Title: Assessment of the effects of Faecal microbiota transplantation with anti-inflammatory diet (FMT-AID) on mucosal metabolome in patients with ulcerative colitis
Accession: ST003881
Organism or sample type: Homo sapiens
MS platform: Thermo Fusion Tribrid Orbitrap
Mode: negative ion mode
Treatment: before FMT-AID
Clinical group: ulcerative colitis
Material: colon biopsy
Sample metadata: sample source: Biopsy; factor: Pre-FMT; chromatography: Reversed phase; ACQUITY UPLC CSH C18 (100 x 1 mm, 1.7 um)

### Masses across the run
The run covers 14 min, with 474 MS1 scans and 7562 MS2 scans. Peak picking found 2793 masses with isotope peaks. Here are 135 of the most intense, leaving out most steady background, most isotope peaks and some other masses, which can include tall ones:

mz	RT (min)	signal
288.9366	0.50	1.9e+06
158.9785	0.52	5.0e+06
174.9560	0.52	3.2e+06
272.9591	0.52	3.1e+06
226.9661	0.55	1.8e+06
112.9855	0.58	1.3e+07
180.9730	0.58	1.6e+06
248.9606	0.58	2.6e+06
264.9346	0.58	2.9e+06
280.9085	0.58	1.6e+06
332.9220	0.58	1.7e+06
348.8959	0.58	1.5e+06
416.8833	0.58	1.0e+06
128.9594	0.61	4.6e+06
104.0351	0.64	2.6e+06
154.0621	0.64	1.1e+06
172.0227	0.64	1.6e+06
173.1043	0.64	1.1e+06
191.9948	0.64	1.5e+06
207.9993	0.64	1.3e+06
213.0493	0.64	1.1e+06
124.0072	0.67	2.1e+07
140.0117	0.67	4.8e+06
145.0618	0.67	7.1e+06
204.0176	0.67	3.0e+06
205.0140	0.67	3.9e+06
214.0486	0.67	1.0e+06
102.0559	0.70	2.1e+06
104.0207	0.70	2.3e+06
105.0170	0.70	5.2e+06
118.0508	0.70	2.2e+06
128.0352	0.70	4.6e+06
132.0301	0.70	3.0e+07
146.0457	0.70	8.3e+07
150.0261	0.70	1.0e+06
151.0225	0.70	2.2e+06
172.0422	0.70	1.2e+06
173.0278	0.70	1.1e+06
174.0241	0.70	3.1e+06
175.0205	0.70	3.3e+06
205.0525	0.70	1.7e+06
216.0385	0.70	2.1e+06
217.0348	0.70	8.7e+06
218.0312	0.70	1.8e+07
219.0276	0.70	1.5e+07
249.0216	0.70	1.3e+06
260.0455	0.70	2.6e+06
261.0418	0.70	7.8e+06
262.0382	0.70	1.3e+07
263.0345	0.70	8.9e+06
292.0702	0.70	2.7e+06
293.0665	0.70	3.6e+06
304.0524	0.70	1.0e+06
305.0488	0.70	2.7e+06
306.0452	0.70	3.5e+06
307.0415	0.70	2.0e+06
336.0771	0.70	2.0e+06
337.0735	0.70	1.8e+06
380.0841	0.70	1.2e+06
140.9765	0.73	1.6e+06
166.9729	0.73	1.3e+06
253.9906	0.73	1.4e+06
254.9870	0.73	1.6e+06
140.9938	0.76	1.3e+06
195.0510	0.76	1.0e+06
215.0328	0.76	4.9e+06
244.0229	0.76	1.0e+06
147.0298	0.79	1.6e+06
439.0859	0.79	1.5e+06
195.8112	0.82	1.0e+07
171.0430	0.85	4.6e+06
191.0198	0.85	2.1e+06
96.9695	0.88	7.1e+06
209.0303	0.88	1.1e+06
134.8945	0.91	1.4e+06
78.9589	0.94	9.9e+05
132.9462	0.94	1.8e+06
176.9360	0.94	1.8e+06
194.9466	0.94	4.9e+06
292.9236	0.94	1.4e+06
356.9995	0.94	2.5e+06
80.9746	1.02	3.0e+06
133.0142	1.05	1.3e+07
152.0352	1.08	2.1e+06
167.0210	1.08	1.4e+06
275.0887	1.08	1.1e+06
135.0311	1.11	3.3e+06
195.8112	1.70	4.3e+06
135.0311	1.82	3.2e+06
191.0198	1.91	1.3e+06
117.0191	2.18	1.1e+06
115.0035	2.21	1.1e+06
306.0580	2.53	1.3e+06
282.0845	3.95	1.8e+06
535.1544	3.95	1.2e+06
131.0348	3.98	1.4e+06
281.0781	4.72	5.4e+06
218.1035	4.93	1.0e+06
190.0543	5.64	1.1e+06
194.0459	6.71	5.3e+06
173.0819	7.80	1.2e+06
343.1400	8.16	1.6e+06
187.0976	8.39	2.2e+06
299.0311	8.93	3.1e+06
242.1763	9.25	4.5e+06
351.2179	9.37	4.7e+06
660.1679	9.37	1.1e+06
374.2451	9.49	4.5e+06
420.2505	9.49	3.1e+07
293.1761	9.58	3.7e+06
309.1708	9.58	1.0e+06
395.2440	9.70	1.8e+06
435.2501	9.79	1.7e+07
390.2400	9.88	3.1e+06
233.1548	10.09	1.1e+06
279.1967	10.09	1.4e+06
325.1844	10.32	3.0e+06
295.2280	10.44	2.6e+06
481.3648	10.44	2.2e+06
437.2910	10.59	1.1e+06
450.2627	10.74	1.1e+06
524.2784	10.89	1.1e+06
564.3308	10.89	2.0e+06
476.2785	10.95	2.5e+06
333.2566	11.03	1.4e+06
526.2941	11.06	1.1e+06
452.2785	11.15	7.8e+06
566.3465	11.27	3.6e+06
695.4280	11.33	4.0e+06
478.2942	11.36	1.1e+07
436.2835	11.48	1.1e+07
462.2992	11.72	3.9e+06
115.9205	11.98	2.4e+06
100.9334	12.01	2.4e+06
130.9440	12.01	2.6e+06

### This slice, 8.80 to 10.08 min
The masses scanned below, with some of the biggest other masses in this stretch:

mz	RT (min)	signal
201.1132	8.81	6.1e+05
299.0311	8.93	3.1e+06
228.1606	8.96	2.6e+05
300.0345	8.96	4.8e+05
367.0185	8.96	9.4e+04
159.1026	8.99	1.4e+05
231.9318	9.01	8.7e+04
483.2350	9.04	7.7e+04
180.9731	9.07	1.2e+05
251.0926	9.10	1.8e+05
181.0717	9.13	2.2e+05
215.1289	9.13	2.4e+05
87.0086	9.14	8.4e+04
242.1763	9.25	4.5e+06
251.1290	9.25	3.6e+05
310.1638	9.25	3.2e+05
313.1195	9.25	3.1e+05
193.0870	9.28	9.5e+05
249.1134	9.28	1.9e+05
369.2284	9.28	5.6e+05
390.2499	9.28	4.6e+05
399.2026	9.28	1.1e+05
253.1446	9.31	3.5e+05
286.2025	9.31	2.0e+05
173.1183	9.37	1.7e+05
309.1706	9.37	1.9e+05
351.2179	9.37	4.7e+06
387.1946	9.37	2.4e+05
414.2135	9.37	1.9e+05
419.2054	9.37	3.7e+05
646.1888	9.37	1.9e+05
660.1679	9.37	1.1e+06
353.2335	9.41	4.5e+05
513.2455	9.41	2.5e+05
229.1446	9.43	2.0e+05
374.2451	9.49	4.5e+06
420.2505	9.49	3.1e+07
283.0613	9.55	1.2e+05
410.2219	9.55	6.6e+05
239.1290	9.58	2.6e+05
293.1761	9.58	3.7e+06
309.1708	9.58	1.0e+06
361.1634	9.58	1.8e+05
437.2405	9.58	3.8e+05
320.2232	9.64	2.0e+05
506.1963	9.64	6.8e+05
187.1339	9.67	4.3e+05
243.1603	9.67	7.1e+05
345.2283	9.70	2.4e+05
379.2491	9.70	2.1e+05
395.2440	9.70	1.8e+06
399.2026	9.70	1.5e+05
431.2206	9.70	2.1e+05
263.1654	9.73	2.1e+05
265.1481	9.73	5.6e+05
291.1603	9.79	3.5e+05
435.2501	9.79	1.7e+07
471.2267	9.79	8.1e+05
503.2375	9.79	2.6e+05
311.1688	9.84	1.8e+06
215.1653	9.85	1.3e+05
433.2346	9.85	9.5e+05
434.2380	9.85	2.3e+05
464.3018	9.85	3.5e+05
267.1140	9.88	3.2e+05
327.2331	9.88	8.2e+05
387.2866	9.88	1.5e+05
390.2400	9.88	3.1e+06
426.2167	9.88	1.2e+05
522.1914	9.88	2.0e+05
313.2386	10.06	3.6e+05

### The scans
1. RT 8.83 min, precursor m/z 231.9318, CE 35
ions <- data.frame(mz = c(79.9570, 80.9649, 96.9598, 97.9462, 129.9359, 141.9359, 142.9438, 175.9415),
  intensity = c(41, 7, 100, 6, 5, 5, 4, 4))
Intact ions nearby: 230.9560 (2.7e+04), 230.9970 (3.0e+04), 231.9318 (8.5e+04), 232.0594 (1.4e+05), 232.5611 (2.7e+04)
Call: Likely inorganic or metal-containing ion. The spectrum may be mixed.

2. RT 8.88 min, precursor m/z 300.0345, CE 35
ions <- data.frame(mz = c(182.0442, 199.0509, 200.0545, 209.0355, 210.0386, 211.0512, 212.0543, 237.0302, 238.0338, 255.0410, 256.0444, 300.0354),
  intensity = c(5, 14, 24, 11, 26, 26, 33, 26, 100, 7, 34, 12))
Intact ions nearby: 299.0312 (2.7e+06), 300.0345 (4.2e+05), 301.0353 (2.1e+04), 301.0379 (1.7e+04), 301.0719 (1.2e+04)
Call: Composition C14H7N2O6-; not identified further. What was isolated is the M+1 isotope of that ion.

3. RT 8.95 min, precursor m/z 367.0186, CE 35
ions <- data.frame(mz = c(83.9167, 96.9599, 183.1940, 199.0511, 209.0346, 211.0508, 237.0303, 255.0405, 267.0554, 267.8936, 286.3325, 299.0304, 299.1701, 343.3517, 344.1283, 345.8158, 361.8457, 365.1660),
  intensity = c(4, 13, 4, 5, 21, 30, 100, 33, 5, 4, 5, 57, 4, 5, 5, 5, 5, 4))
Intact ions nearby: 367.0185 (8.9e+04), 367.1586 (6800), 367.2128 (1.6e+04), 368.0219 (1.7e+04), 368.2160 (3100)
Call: Ion C15H8N2NaO8-, likely [M-H+HCOONa]- of C14H8N2O6; structure open. This ion alone may not settle the call.
Fragment ions: 199.0511: C11H7N2O2- (loss of C4HNaO6) | 211.0508: C12H7N2O2- (loss of C3HNaO6) | 255.0405: C13H7N2O4- (loss of C2HNaO4)

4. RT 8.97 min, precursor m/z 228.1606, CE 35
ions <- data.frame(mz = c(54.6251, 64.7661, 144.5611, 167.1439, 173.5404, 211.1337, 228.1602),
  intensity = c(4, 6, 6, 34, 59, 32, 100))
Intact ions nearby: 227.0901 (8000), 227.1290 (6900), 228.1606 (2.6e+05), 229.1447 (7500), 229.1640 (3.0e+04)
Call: Ion C12H22NO3-, likely [M-H]- of C12H23NO3; structure open.
Ranked candidates for C12H23NO3 [M-H]-: 12-amino-12-oxododecanoic acid, NC(=O)CCCCCCCCCCC(=O)O (in silico) (12%) | none of these (88%)
Fragment ions: 167.1439: C11H19O- (loss of CH3NO2) | 211.1337: C12H19O3- (loss of NH3) | 228.1602: precursor

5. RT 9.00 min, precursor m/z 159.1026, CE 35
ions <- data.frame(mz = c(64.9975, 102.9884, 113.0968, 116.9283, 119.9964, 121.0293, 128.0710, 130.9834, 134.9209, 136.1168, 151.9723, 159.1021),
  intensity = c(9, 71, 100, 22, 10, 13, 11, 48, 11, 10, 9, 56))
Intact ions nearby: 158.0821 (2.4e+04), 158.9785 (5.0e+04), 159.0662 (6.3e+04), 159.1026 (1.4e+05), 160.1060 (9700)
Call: Best ion formula, uncertain: C8H15O3-. Much of the strong signal is not assigned to this ion.

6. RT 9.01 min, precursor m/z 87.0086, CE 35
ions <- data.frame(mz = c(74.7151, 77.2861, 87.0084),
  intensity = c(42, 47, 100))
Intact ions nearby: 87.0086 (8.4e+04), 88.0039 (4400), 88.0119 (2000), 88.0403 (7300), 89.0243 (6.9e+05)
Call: Composition C3H3O3-; not identified further. May be an in-source fragment.

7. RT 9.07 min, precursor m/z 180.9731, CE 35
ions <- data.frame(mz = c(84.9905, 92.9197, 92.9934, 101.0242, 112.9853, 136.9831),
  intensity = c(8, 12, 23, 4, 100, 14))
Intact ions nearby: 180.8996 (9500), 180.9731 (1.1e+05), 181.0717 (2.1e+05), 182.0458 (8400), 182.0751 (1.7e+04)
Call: [M-H+HCOONa]- of C2HF3O2, probably Trifluoroacetic acid, O=C(O)C(F)(F)F. This ion alone may not settle the call. The spectrum may be mixed.
Fragment ions: 84.9905: CF3O- (loss of C2HNaO3) | 112.9853: C2F3O2- (loss of CHNaO2) | 136.9831: C2HF3NaO2- (loss of CO2)

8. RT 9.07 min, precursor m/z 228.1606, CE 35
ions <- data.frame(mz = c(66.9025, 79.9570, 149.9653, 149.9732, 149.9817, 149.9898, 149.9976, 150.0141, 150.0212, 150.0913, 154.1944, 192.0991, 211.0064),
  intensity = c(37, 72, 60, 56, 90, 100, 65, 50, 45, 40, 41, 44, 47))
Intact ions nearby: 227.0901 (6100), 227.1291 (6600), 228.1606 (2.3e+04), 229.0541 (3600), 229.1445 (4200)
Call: Best ion formula, uncertain: C12H22NO3-. A better scan would help confirm this. Much of the strong signal is not assigned to this ion.

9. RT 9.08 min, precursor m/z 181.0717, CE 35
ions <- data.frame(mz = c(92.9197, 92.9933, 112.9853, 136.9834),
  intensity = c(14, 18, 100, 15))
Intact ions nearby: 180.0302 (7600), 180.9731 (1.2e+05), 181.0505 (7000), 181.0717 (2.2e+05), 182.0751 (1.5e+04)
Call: Best ion formula, uncertain: C6H13O6-. Much of the strong signal is not assigned to this ion.

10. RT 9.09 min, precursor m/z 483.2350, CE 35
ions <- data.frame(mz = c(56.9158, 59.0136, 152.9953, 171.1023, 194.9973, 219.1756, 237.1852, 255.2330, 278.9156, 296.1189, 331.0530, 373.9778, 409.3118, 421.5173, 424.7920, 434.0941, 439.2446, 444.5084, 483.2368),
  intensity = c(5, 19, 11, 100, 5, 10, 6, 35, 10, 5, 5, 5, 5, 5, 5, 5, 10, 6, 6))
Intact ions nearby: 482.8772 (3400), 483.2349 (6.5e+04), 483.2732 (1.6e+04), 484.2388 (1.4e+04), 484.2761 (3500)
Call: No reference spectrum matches. Candidate ion formulas, none certain: C23H35N2O9-, score 0.62. Top candidate: [M-H]- of C23H36N2O9. Assuming C23H35N2O9-: fragments: 439.2446 C22H35N2O7-, 255.2330 C16H31O2-, 237.1852 C15H25O2-, 219.1756 C15H23O-, 171.1023 C9H15O3-, 59.0136 C2H3O2-.

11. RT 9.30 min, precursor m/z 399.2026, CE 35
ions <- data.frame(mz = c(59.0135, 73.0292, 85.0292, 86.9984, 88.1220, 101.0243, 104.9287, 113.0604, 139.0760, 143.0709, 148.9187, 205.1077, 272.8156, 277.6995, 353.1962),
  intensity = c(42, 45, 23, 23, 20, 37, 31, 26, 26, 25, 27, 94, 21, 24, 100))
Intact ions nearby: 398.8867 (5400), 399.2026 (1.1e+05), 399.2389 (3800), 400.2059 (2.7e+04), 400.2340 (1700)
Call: Composition C20H31O8-; not identified further.
Fragment ions: 59.0135: C2H3O2- | 73.0292: C3H5O2- | 85.0292: C4H5O2- | 101.0243: C4H5O3- | 113.0604: C6H9O2- | 139.0760: C8H11O2- | 143.0709: C7H11O3- | 205.1077: C9H17O5- (loss of C11H14O3) | 353.1962: C19H29O6- (loss of CH2O2)

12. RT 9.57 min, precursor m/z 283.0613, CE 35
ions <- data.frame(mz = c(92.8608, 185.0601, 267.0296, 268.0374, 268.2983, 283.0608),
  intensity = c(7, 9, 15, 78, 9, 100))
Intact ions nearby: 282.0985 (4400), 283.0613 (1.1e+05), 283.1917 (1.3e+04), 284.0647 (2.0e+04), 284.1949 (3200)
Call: Tentatively Oroxylin A, COc1c(O)cc2oc(-c3ccccc3)cc(=O)c2c1O or a related isomer (C16H12O5, [M-H]-).
Ranked candidates for C16H12O5 [M-H]-: Oroxylin A, COc1c(O)cc2oc(-c3ccccc3)cc(=O)c2c1O (30%) | Prunetin, COc1cc(O)c2c(=O)c(-c3ccc(O)cc3)coc2c1 (5%) | biochanin A, COc1ccc(-c2coc3cc(O)cc(O)c3c2=O)cc1 (5%) | none of these (60%)
Fragment ions: 185.0601: C12H9O2- (loss of C4H2O3) | 268.0374: C15H8O5-• | 283.0608: precursor

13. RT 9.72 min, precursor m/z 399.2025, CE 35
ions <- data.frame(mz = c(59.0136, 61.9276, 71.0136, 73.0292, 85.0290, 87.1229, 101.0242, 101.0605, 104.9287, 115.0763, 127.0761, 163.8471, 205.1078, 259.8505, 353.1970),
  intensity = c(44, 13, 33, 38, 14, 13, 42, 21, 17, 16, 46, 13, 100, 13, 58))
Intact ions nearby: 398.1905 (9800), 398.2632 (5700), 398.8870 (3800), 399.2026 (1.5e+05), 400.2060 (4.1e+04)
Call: Composition C20H31O8-; not identified further.
Fragment ions: 59.0136: C2H3O2- | 71.0136: C3H3O2- | 73.0292: C3H5O2- | 85.0290: C4H5O2- | 101.0242: C4H5O3- | 101.0605: C5H9O2- | 115.0763: C6H11O2- | 127.0761: C7H11O2- | 205.1078: C9H17O5- (loss of C11H14O3) | 353.1970: C19H29O6- (loss of CH2O2)

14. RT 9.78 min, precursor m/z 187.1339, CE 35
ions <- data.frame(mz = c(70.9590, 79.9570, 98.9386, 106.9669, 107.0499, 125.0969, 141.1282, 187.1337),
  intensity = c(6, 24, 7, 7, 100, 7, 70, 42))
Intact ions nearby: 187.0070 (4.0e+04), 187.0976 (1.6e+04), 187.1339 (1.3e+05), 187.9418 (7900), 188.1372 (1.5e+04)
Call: Composition C10H19O3-; not identified further.
Fragment ions: 107.0499: C7H7O- | 125.0969: C8H13O- (loss of C2H6O2) | 141.1282: C9H17O- (loss of CH2O2) | 187.1337: precursor

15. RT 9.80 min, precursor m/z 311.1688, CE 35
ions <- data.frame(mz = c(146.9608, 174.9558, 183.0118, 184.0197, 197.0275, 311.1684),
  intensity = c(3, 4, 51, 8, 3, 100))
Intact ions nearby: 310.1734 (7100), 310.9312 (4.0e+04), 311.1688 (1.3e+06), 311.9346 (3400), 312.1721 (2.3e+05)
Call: Ion C17H27O3S-, likely [M-H]- of C17H28O3S; structure open. Likely class: Benzene and substituted derivatives.
Ranked candidates for C17H28O3S [M-H]-: 4-undecan-3-ylbenzenesulfonic acid, CCCCCCCCC(CC)c1ccc(S(=O)(=O)O)cc1 (13%) | 4-undecan-6-ylbenzenesulfonic acid, CCCCCC(CCCCC)c1ccc(S(=O)(=O)O)cc1 (11%) | C11-LAS, CCCCCCC(CCCC)c1ccc(S(=O)(=O)O)cc1 (7%) | 4-undecan-2-ylbenzenesulfonic acid, CCCCCCCCCC(C)c1ccc(S(=O)(=O)O)cc1 (7%) | none of these (62%)
Fragment ions: 183.0118: C8H7O3S- (loss of C9H20) | 184.0197: C8H8O3S-• | 197.0275: C9H9O3S- (loss of C8H18) | 311.1684: precursor

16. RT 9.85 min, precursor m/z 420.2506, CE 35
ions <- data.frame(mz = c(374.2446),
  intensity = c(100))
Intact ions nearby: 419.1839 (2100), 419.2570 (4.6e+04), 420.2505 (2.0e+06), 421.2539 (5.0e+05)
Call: Composition C22H34N3O5-; not identified further. Likely class: Benzene and substituted derivatives.
Fragment ions: 374.2446: C21H32N3O3- (loss of CH2O2)

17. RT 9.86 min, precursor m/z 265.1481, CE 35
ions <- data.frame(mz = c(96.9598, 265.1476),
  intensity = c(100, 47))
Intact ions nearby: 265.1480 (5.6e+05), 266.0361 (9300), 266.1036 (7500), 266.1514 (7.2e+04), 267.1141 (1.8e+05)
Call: [M-H]- of C12H26O4S: Dodecyl sulfate, CCCCCCCCCCCCOS(=O)(=O)O, or an isomer much like it. Likely class: Organic sulfuric acids and derivatives.
Fragment ions: 96.9598: HO4S- (loss of C12H24) | 265.1476: precursor

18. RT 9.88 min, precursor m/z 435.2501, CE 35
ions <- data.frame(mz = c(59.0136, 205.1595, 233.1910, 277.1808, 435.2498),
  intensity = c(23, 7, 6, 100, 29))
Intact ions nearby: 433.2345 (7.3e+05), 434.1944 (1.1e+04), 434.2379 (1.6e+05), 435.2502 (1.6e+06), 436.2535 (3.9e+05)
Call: Ion C23H35N2O6-, likely [M-H]- of C23H36N2O6; structure open.
Ranked candidates for C23H36N2O6 [M-H]-: CC(C)(C)c1cc(CCC(=O)OCCNC(=O)C(=O)NCCO)cc(C(C)(C)C)c1O (in silico) (22%) | none of these (78%)
Fragment ions: 59.0136: C2H3O2- | 205.1595: C14H21O- | 233.1910: C16H25O- | 277.1808: C17H25O3- (loss of C6H10N2O3) | 435.2498: precursor

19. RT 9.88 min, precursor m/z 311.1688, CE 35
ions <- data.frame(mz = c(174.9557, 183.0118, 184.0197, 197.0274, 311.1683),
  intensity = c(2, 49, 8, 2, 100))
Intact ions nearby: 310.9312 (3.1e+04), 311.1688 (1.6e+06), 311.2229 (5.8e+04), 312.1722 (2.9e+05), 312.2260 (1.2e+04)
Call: Ion C17H27O3S-, likely [M-H]- of C17H28O3S; structure open.
Ranked candidates for C17H28O3S [M-H]-: 4-undecan-3-ylbenzenesulfonic acid, CCCCCCCCC(CC)c1ccc(S(=O)(=O)O)cc1 (13%) | 4-undecan-6-ylbenzenesulfonic acid, CCCCCC(CCCCC)c1ccc(S(=O)(=O)O)cc1 (11%) | C11-LAS, CCCCCCC(CCCC)c1ccc(S(=O)(=O)O)cc1 (7%) | 4-undecan-2-ylbenzenesulfonic acid, CCCCCCCCCC(C)c1ccc(S(=O)(=O)O)cc1 (7%) | none of these (62%)
Fragment ions: 183.0118: C8H7O3S- (loss of C9H20) | 184.0197: C8H8O3S-• | 197.0274: C9H9O3S- (loss of C8H18) | 311.1683: precursor

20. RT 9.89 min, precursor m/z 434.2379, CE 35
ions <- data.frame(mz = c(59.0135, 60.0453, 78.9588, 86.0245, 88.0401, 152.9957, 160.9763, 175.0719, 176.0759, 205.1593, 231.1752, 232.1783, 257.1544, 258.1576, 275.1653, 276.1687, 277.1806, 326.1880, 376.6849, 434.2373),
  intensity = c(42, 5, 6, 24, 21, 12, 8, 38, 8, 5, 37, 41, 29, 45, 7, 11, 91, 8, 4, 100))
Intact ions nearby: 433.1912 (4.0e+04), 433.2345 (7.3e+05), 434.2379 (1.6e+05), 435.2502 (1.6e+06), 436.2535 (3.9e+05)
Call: Ion C23H33N2O6-, likely [M-H]- of C23H34N2O6; structure open. What was isolated is the M+1 isotope of that ion.

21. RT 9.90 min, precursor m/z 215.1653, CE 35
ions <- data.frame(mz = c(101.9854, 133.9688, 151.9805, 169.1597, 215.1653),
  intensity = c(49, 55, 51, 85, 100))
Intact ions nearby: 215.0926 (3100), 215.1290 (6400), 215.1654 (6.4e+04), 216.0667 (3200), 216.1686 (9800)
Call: Composition C12H23O3-; not identified further.

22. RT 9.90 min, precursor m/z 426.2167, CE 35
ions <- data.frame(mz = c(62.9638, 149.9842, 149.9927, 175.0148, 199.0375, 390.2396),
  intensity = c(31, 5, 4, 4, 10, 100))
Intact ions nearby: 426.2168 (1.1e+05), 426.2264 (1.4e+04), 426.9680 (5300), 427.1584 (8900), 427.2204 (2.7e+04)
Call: Ion C21H33ClN3O4-, likely [M+Cl]- of C21H33N3O4; structure open. This ion alone may not settle the call.
Fragment ions: 62.9638: CClO- | 390.2396: C21H32N3O4- (loss of HCl)

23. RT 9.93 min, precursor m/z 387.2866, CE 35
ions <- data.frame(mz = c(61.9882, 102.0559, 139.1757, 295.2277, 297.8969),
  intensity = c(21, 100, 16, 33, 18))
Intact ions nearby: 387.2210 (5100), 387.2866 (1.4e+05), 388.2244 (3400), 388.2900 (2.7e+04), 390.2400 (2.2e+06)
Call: Best ion formula, uncertain: C20H39N2O5-.
Fragment ions: 102.0559: C4H8NO2- | 295.2277: C18H31O3- (loss of C2H8N2O2)

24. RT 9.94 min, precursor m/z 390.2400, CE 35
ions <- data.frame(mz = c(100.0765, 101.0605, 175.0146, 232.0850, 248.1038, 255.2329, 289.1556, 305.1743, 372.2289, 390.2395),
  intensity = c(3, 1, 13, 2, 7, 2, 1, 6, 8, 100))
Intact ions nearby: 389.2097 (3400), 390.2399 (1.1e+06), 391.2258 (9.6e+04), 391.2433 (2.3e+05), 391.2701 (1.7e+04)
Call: Comes out with scan 22, and the two masses fit one molecule, C21H33N3O4, as [M+Cl]- there and [M-H]- here. That would make the ion C21H32N3O4-.
Fragment ions: 100.0765: C5H10NO- | 101.0605: C5H9O2- | 232.0850: C12H12N2O3-• | 248.1038: C12H14N3O3- (loss of C9H18O) | 289.1556: C16H21N2O3- (loss of C5H11NO) | 305.1743: C18H25O4- (loss of C3H7N3) | 372.2289: C21H30N3O3- (loss of H2O) | 390.2395: precursor

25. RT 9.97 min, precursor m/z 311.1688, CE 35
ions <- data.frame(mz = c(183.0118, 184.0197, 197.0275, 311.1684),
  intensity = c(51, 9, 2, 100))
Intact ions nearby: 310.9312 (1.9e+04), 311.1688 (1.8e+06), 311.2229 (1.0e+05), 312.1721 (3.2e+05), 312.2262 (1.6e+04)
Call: Ion C17H27O3S-, likely [M-H]- of C17H28O3S; structure open. Likely class: Benzene and substituted derivatives.
Ranked candidates for C17H28O3S [M-H]-: 4-undecan-3-ylbenzenesulfonic acid, CCCCCCCCC(CC)c1ccc(S(=O)(=O)O)cc1 (13%) | 4-undecan-6-ylbenzenesulfonic acid, CCCCCC(CCCCC)c1ccc(S(=O)(=O)O)cc1 (11%) | C11-LAS, CCCCCCC(CCCC)c1ccc(S(=O)(=O)O)cc1 (7%) | 4-undecan-2-ylbenzenesulfonic acid, CCCCCCCCCC(C)c1ccc(S(=O)(=O)O)cc1 (7%) | none of these (62%)
Fragment ions: 183.0118: C8H7O3S- (loss of C9H20) | 184.0197: C8H8O3S-• | 197.0275: C9H9O3S- (loss of C8H18) | 311.1684: precursor

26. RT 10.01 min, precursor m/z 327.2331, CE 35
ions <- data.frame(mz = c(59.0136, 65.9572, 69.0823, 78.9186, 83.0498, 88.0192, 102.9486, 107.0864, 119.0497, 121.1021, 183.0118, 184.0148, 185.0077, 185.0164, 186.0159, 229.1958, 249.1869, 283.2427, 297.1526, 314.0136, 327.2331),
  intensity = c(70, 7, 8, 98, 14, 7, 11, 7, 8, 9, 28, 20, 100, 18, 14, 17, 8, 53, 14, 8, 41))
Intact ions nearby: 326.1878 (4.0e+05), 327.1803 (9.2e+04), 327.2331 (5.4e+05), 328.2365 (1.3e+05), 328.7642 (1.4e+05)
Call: Composition C22H31O2-; not identified further.

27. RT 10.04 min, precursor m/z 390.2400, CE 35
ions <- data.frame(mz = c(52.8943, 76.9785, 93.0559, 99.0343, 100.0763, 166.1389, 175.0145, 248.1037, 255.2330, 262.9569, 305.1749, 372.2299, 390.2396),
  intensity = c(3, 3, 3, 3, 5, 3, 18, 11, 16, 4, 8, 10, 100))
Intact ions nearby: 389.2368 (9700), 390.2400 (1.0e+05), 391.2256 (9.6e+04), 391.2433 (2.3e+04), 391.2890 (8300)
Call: Comes out with scan 22, and together they fit one molecule, C21H33N3O4, as [M+Cl]- there and [M-H]- here. The ion is then C21H32N3O4-.
Ranked candidates for C21H33N3O4 [M-H]-: CC(C)(C)C(=O)Nc1cc(NC(=O)C(C)(C)C)c(O)c(NC(=O)C(C)(C)C)c1 (in silico) (15%) | CC(C)(C)NC(=O)c1cc(NC(=O)C(C)(C)C)c(O)c(NC(=O)C(C)(C)C)c1 (4%) | none of these (81%)
Fragment ions: 93.0559: C3H9O3- | 100.0763: C5H10NO- | 248.1037: C12H14N3O3- (loss of C9H18O) | 305.1749: C18H25O4- (loss of C3H7N3) | 390.2396: precursor

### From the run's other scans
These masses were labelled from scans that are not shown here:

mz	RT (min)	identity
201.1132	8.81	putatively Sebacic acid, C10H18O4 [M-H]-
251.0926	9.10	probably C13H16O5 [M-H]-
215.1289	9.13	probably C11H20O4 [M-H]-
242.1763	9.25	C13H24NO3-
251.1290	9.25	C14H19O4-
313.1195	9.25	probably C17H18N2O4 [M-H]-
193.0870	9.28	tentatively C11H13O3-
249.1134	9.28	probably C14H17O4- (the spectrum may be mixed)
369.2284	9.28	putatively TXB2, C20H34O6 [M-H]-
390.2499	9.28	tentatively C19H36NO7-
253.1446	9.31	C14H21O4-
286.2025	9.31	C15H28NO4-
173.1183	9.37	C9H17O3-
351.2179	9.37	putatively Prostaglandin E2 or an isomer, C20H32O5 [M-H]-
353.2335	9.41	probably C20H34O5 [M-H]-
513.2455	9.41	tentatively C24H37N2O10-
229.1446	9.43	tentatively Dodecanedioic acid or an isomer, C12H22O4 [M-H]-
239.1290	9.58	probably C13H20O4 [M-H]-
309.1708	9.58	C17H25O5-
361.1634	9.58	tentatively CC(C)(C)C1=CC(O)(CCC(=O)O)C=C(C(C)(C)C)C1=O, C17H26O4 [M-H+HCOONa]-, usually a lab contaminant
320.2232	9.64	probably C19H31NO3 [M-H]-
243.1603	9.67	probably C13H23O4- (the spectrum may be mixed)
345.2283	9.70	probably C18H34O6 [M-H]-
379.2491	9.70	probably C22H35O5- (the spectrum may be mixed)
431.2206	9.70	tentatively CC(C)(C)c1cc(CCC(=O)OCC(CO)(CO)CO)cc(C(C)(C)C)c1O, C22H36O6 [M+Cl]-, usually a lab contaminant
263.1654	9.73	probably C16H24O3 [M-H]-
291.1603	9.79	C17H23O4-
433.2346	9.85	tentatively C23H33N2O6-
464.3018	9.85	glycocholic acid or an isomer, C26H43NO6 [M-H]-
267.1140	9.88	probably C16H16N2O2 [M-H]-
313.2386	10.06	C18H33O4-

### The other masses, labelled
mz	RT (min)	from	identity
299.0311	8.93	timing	probably [M-H]- of the molecule that gives 367.0185 (C14H8N2O6)
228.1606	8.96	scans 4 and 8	probably C12H23NO3 [M-H]-
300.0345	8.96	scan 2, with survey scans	probably an isotope peak of 299.0311
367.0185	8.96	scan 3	probably C14H8N2O6 [M-H+HCOONa]-
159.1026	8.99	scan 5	tentatively C8H15O3- (the spectrum may be mixed)
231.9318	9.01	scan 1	probably an inorganic or metal-containing ion
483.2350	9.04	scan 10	unknown
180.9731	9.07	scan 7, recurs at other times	likely Trifluoroacetic acid, C2HF3O2 [M-H+HCOONa]- (the spectrum may be mixed), usually a lab contaminant (perhaps background, or a peak's tail)
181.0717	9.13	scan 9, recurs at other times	tentatively C6H13O6- (the spectrum may be mixed) (perhaps background, or a peak's tail)
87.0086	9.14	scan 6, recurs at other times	probably C3H3O3- (perhaps background, or a peak's tail)
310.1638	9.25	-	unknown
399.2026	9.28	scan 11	C20H31O8-
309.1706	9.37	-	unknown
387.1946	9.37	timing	probably [M+Cl]- of the molecule that gives 351.2179 (putatively Prostaglandin E2 or an isomer)
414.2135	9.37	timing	probably [M+NO3]- of the molecule that gives 351.2179 (putatively Prostaglandin E2 or an isomer)
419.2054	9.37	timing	probably [M-H+HCOONa]- of the molecule that gives 351.2179 (putatively Prostaglandin E2 or an isomer)
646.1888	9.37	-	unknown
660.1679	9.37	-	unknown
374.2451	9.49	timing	probably [M-H]- of the molecule that gives 420.2505 (C21H33N3O3)
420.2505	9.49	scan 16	C22H34N3O5-, which with 374.2451 and 410.2219 fits [M+HCOO]- of C21H33N3O3
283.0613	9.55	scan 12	tentatively Oroxylin A or an isomer, C16H12O5 [M-H]-
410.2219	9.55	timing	probably [M+Cl]- of the molecule that gives 420.2505 (C21H33N3O3)
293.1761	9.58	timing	probably [M-H]- of the molecule that gives 361.1634 (tentatively CC(C)(C)C1=CC(O)(CCC(=O)O)C=C(C(C)(C)C)C1=O), usually a lab contaminant
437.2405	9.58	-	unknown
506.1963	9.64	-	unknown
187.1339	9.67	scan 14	C10H19O3-
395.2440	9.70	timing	probably [M-H]- of the molecule that gives 431.2206 (C22H36O6), usually a lab contaminant
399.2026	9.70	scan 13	C20H31O8-
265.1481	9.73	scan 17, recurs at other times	Dodecyl sulfate or an isomer, C12H26O4S [M-H]-, usually a lab contaminant (perhaps background, or a peak's tail)
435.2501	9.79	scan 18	probably C23H36N2O6 [M-H]-
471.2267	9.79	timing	probably [M+Cl]- of the molecule that gives 435.2501 (C23H36N2O6)
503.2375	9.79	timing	probably [M-H+HCOONa]- of the molecule that gives 435.2501 (C23H36N2O6)
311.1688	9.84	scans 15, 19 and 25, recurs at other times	probably C17H28O3S [M-H]- (perhaps background, or a peak's tail)
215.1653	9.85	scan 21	probably C12H23O3-
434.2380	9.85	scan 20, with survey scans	probably an isotope peak of 433.2346
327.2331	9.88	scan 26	probably C22H31O2-
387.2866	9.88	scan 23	tentatively C20H39N2O5-
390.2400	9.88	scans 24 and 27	probably C21H33N3O4 [M-H]-
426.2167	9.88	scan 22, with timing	probably [M+Cl]- of the molecule that gives 390.2400 (C21H33N3O4)
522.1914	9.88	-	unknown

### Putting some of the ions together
- At 8.96 min, 2 masses probably come from one molecule, C14H8N2O6: 367.0185 [M-H+HCOONa]- and 299.0311 [M-H]-.
- At 9.37 min, 4 masses probably come from one molecule, putatively Prostaglandin E2 or an isomer (C20H32O5): 351.2179 [M-H]-, 387.1946 [M+Cl]-, 414.2135 [M+NO3]- and 419.2054 [M-H+HCOONa]-.
- At 9.49 min, 3 masses probably come from one molecule, C21H33N3O3: 420.2505 [M+HCOO]-, 374.2451 [M-H]- and 410.2219 [M+Cl]-.
- At 9.58 min, 2 masses probably come from one molecule, tentatively CC(C)(C)C1=CC(O)(CCC(=O)O)C=C(C(C)(C)C)C1=O (C17H26O4), usually a lab contaminant: 361.1634 [M-H+HCOONa]- and 293.1761 [M-H]-.
- At 9.70 min, 2 masses probably come from one molecule, tentatively CC(C)(C)c1cc(CCC(=O)OCC(CO)(CO)CO)cc(C(C)(C)C)c1O (C22H36O6), usually a lab contaminant: 431.2206 [M+Cl]- and 395.2440 [M-H]-.
- At 9.79 min, 3 masses probably come from one molecule, C23H36N2O6: 435.2501 [M-H]-, 471.2267 [M+Cl]- and 503.2375 [M-H+HCOONa]-.
- At 9.88 min, 2 masses probably come from one molecule, C21H33N3O4: 390.2400 [M-H]- and 426.2167 [M+Cl]-.